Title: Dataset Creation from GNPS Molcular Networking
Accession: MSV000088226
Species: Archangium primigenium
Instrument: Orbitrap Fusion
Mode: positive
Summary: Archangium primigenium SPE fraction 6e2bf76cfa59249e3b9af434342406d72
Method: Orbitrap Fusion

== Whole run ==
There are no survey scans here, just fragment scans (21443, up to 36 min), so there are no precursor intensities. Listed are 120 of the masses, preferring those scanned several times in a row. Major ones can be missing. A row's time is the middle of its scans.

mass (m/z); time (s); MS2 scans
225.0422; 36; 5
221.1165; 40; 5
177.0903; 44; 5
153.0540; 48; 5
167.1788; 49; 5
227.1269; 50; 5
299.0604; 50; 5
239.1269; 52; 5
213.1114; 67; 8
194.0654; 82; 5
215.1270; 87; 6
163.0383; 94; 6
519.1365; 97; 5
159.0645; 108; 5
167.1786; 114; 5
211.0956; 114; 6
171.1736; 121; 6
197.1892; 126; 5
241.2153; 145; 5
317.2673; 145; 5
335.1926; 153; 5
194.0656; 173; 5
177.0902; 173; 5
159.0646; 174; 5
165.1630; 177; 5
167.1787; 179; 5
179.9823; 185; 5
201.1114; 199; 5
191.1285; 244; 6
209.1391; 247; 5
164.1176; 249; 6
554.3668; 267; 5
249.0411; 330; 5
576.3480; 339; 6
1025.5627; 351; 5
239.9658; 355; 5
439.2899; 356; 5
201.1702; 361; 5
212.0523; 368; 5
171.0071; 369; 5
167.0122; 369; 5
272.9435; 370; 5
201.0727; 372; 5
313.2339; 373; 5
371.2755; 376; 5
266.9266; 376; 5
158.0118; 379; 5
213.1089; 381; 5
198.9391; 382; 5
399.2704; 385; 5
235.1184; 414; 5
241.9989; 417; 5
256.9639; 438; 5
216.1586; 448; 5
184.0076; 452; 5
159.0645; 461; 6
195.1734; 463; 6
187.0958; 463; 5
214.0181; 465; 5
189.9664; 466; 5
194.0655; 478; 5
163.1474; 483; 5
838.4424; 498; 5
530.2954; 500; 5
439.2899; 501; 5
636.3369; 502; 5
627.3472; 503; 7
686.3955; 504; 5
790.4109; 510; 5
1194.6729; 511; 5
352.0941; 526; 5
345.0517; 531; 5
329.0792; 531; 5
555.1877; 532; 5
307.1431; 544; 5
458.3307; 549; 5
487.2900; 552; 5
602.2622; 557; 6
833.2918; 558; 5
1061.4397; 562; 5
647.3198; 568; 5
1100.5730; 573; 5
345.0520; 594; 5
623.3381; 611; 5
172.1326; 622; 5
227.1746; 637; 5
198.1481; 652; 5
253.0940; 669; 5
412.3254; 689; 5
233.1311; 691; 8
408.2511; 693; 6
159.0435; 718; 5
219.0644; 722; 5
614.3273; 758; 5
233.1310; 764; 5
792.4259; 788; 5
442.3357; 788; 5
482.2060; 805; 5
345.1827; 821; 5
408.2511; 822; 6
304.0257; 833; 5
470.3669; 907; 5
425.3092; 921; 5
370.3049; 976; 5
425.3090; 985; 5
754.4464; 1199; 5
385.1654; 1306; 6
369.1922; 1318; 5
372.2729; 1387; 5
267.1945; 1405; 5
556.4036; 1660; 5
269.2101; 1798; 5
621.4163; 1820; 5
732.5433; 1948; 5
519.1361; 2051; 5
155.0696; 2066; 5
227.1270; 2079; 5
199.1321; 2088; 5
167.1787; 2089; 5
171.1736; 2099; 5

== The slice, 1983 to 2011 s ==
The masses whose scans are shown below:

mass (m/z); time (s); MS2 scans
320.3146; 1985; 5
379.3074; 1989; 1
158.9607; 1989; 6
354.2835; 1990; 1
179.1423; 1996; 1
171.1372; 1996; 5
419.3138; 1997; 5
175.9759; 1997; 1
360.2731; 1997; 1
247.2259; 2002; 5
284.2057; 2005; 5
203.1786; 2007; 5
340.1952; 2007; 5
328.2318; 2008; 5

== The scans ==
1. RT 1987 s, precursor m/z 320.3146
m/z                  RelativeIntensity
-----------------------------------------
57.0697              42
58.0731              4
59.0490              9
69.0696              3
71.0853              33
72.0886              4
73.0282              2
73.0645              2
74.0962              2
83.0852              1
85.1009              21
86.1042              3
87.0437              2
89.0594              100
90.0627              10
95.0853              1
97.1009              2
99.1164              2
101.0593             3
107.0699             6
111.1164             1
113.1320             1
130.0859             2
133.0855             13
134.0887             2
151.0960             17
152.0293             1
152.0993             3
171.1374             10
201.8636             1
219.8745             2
Ion formula probably C18H42NO3+.
Candidates for C18H38O3 [M+NH4]+, with the chance of each:
2-(2-tetradecoxyethoxy)ethanol, CCCCCCCCCCCCCCOCCOCCO (0.23)
none of these (0.77)
Fragment ions:
57.0697: C4H9+
59.0490: C3H7O+
71.0853: C5H11+
85.1009: C6H13+
107.0699: C4H11O3+
171.1374: C10H19O2+

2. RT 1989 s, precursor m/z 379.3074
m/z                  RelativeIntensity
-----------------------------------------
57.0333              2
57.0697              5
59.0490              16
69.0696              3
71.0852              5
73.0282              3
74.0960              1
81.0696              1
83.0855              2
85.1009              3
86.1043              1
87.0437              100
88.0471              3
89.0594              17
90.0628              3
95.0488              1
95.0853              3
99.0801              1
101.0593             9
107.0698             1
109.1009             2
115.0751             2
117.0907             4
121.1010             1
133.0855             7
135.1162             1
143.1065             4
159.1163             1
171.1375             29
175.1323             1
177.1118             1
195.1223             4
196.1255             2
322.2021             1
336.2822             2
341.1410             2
Small ions: 171.1375 C10H19O2+, 133.0855 C6H13O3+, 101.0593 C5H9O2+, 89.0594 C4H9O2+, 87.0437 C4H7O2+, 71.0852 C5H11+, 59.0490 C3H7O+. Formula: undetermined. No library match.

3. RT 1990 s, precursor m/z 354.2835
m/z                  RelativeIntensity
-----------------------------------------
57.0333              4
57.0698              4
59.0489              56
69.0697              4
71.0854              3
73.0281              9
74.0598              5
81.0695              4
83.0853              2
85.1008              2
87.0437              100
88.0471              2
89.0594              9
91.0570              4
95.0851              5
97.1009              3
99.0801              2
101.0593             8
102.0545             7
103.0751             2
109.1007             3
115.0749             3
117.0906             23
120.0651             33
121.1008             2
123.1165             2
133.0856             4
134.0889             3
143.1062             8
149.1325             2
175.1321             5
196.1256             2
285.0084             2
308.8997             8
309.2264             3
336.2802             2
Ion formula probably C17H40NO6+.
Fragment ions:
59.0489: C3H7O+
73.0281: C3H5O2+
81.0695: C6H9+
87.0437: C4H7O2+
89.0594: C4H9O2+
95.0851: C7H11+
101.0593: C5H9O2+
117.0906: C6H13O2+
143.1062: C8H15O2+
175.1321: C9H19O3+

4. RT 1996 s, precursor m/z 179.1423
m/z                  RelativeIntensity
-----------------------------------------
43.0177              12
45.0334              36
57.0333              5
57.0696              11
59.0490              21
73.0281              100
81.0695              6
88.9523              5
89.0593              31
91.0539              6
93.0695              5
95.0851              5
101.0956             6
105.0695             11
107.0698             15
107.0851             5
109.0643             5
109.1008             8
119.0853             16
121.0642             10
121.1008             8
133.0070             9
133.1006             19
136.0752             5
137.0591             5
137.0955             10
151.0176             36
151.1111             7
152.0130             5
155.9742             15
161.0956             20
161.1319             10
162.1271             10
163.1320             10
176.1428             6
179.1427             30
Likely formula C12H18O ([M+H]+, ion C12H19O+).

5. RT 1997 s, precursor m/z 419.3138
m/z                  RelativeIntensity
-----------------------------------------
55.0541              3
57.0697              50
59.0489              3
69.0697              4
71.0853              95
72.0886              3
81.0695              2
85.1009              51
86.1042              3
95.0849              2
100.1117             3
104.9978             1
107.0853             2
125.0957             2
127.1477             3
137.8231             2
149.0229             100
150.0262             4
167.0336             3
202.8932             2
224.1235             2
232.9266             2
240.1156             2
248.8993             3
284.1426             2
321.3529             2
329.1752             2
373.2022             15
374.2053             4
Candidate ion formulas, none certain: C26H43O4+ 0.78. Under C26H43O4+: assigned product ions: 149.0229 C8H5O3+, 85.1009 C6H13+, 71.0853 C5H11+, 57.0697 C4H9+. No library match. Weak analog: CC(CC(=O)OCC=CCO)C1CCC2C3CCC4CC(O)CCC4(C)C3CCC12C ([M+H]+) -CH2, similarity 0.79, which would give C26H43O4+.

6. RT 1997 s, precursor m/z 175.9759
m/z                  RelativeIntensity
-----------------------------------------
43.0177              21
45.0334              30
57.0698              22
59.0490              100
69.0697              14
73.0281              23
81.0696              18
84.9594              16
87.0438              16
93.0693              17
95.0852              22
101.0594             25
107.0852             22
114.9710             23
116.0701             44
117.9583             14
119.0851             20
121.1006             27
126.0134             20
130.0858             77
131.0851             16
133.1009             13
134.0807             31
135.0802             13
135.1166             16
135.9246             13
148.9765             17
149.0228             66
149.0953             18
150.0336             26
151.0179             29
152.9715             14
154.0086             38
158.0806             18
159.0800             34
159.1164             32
Small ions: 43.0177 C2H3O+. Formula: undetermined. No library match.

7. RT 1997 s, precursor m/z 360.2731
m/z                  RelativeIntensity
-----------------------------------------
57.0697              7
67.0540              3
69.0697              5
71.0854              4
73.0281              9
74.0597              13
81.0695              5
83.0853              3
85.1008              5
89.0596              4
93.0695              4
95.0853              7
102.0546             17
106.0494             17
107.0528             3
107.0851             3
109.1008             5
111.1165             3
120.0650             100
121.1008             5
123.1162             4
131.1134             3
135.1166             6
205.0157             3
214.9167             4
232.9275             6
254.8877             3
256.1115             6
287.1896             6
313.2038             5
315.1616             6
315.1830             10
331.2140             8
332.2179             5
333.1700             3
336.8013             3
Likely formula C19H37NO5 ([M+H]+, ion C19H38NO5+).
Candidates for C19H37NO5 [M+H]+, with the chance of each:
CCCCCCCCCCCCC(O)CC(=O)NC(C(=O)O)C(C)O (in silico) (0.11)
none of these (0.89)
Fragment ions:
57.0697: C4H9+
69.0697: C5H9+
73.0281: C3H5O2+
74.0597: C3H8NO+
81.0695: C6H9+
85.1008: C6H13+
95.0853: C7H11+
102.0546: C4H8NO2+
106.0494: C3H8NO3+
109.1008: C8H13+
120.0650: C4H10NO3+
121.1008: C9H13+
135.1166: C10H15+

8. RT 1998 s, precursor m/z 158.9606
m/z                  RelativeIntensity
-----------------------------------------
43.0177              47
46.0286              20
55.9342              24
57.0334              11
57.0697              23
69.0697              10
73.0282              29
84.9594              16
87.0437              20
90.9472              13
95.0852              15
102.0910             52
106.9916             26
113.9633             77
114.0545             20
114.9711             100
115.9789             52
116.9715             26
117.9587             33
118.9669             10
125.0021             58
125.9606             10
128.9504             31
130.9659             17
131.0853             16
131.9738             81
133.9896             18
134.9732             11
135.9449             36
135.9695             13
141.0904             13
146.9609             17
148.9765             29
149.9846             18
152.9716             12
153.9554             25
Likely iron adduct ion: FeC3H5NO3+.

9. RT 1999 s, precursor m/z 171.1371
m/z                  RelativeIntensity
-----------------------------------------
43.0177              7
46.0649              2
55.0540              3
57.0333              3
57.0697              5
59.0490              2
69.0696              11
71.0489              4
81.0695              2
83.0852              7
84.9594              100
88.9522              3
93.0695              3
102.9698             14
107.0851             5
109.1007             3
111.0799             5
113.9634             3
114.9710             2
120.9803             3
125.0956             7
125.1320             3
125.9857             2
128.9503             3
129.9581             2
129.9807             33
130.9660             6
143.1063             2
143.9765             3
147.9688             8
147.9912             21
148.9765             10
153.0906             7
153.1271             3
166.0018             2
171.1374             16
Likely formula C10H18O2 ([M+H]+, ion C10H19O2+). Some main peaks are unassigned, so the spectrum may be mixed.

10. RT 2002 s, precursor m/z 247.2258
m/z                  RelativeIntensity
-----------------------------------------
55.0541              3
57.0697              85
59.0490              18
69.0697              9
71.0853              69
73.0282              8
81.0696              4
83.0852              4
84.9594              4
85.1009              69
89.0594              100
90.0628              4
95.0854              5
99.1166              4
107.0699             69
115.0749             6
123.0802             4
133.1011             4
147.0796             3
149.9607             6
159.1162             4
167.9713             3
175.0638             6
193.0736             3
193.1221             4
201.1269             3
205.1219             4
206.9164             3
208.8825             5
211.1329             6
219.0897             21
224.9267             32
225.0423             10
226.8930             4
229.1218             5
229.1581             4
Tentatively 2-(2-decoxyethoxy)ethanol, CCCCCCCCCCOCCOCCO or a related isomer (C14H30O3, [M+H]+).
Candidates for C14H30O3 [M+H]+, with the chance of each:
2-(2-decoxyethoxy)ethanol, CCCCCCCCCCOCCOCCO (0.38)
none of these (0.62)
Fragment ions:
57.0697: C4H9+
59.0490: C3H7O+
69.0697: C5H9+
71.0853: C5H11+
73.0282: C3H5O2+
81.0696: C6H9+
85.1009: C6H13+
95.0854: C7H11+
107.0699: C4H11O3+
115.0749: C6H11O2+

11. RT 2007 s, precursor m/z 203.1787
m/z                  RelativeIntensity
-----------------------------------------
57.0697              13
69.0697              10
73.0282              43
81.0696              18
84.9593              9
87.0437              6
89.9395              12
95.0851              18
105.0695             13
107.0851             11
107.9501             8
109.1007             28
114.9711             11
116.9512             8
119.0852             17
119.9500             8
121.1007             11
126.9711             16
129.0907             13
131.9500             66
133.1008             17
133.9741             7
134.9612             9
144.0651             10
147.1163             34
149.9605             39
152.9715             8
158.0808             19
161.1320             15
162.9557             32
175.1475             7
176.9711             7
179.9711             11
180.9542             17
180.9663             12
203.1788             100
The ion is C15H23+.

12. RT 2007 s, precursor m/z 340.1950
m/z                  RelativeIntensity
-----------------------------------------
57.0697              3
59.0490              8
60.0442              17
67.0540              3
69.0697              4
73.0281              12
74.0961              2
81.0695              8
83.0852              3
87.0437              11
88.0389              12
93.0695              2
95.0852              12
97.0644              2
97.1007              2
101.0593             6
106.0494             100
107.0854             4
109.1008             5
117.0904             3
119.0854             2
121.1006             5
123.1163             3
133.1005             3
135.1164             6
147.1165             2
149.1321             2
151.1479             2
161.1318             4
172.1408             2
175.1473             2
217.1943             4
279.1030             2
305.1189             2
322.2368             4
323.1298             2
The ion is C14H30NO8+. This scan alone may not settle the call.
Fragment ions:
59.0490: C3H7O+
73.0281: C3H5O2+
81.0695: C6H9+
87.0437: C4H7O2+
95.0852: C7H11+
101.0593: C5H9O2+
107.0854: C8H11+
109.1008: C8H13+
121.1006: C9H13+
135.1164: C10H15+
161.1318: C12H17+

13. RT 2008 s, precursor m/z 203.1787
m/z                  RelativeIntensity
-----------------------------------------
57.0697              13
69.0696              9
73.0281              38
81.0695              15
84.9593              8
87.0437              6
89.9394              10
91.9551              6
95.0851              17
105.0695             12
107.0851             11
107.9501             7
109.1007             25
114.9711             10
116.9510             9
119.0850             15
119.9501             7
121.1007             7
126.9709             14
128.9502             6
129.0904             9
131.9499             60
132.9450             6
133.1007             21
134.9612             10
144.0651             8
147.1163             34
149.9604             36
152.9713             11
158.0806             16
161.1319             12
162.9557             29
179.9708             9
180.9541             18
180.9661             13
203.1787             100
The ion is C15H23+.

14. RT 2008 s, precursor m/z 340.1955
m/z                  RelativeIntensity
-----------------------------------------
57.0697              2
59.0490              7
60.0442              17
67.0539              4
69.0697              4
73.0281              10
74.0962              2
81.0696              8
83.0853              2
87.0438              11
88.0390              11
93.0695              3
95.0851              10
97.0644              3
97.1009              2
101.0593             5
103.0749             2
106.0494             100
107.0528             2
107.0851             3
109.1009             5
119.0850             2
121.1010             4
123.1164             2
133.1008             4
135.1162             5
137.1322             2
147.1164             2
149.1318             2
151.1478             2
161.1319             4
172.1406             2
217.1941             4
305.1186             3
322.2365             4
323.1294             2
The ion is C14H30NO8+. This scan alone may not settle the call.
Fragment ions:
59.0490: C3H7O+
67.0539: C5H7+
73.0281: C3H5O2+
81.0696: C6H9+
87.0438: C4H7O2+
95.0851: C7H11+
101.0593: C5H9O2+
109.1009: C8H13+
121.1010: C9H13+
135.1162: C10H15+

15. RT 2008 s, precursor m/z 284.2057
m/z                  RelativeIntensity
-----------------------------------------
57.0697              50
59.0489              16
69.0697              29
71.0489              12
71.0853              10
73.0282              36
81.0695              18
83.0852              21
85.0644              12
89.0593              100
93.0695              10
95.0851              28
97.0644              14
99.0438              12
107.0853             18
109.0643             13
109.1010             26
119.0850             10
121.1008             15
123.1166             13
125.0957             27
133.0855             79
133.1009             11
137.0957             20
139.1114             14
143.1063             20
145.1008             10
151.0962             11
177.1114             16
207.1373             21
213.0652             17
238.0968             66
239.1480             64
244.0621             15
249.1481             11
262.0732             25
Ion formula probably C12H30NO6+. The call may need more than this one scan.
Candidates for C12H26O6 [M+NH4]+, with the chance of each:
3,6,9,12,15-Pentaoxaheptadecan-1-ol, CCOCCOCCOCCOCCOCCO (0.39)
none of these (0.61)
Fragment ions:
57.0697: C4H9+
59.0489: C3H7O+
69.0697: C5H9+
71.0489: C4H7O+
71.0853: C5H11+
73.0282: C3H5O2+
81.0695: C6H9+
83.0852: C6H11+
85.0644: C5H9O+
89.0593: C4H9O2+
93.0695: C7H9+
95.0851: C7H11+
97.0644: C6H9O+
99.0438: C5H7O2+
107.0853: C8H11+
109.0643: C7H9O+
109.1010: C8H13+
119.0850: C9H11+
121.1008: C9H13+
123.1166: C9H15+
125.0957: C8H13O+
133.0855: C6H13O3+
133.1009: C10H13+
137.0957: C9H13O+
139.1114: C9H15O+
143.1063: C8H15O2+
145.1008: C11H13+
151.0962: C6H15O4+
239.1480: C10H23O6+

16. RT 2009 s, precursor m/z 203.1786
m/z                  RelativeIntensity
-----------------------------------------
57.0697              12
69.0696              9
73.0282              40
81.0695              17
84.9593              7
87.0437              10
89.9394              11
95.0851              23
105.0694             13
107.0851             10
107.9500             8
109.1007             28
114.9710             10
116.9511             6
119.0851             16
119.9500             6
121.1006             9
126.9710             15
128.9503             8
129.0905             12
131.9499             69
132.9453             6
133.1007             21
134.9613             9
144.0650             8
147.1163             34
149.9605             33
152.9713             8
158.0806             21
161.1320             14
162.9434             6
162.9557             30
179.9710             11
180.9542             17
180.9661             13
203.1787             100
The ion is C15H23+.

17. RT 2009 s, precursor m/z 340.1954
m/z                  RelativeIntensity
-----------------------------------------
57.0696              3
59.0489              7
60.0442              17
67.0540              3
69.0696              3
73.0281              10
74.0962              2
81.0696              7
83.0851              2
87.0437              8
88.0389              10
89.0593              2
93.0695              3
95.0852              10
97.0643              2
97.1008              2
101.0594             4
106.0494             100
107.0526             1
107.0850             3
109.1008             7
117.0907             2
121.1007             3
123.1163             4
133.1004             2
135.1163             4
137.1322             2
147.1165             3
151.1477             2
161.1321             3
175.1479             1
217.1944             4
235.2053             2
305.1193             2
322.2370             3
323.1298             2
The ion is C14H30NO8+. This scan alone may not settle the call.
Fragment ions:
59.0489: C3H7O+
73.0281: C3H5O2+
81.0696: C6H9+
87.0437: C4H7O2+
95.0852: C7H11+
109.1008: C8H13+
135.1163: C10H15+

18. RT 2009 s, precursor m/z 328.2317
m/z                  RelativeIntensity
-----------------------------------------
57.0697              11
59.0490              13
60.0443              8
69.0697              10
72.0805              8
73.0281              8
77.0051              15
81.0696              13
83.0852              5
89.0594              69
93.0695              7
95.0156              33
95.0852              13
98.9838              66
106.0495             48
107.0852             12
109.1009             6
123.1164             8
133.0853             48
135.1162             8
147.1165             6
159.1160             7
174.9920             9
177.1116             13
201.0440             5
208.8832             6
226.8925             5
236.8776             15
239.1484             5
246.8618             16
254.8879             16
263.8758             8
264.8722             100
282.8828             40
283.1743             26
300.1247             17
Ion formula probably C14H34NO7+. This scan alone may not settle the call.

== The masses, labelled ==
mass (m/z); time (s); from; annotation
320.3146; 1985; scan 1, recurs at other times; tentatively C18H42NO3+ (perhaps background, or a peak's tail)
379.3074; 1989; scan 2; unknown
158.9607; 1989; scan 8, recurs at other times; probably an iron adduct ion (perhaps background, or a peak's tail)
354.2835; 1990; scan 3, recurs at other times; tentatively C17H40NO6+ (perhaps background, or a peak's tail)
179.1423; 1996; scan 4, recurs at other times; probably C12H18O [M+H]+ (perhaps background, or a peak's tail)
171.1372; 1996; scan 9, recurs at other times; probably C10H18O2 [M+H]+ (the spectrum may be mixed) (perhaps background, or a peak's tail)
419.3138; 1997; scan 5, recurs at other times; unknown (perhaps background, or a peak's tail)
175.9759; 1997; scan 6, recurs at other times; unknown (perhaps background, or a peak's tail)
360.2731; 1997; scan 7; probably C19H37NO5 [M+H]+
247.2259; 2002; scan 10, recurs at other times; tentatively 2-(2-decoxyethoxy)ethanol or an isomer, C14H30O3 [M+H]+, usually a lab contaminant (perhaps background, or a peak's tail)
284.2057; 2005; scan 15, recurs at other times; tentatively C12H30NO6+ (perhaps background, or a peak's tail)
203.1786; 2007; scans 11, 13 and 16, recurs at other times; probably C15H23+ (perhaps background, or a peak's tail)
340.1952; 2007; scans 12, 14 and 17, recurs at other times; probably C14H30NO8+ (perhaps background, or a peak's tail)
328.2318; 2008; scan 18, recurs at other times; tentatively C14H34NO7+ (perhaps background, or a peak's tail)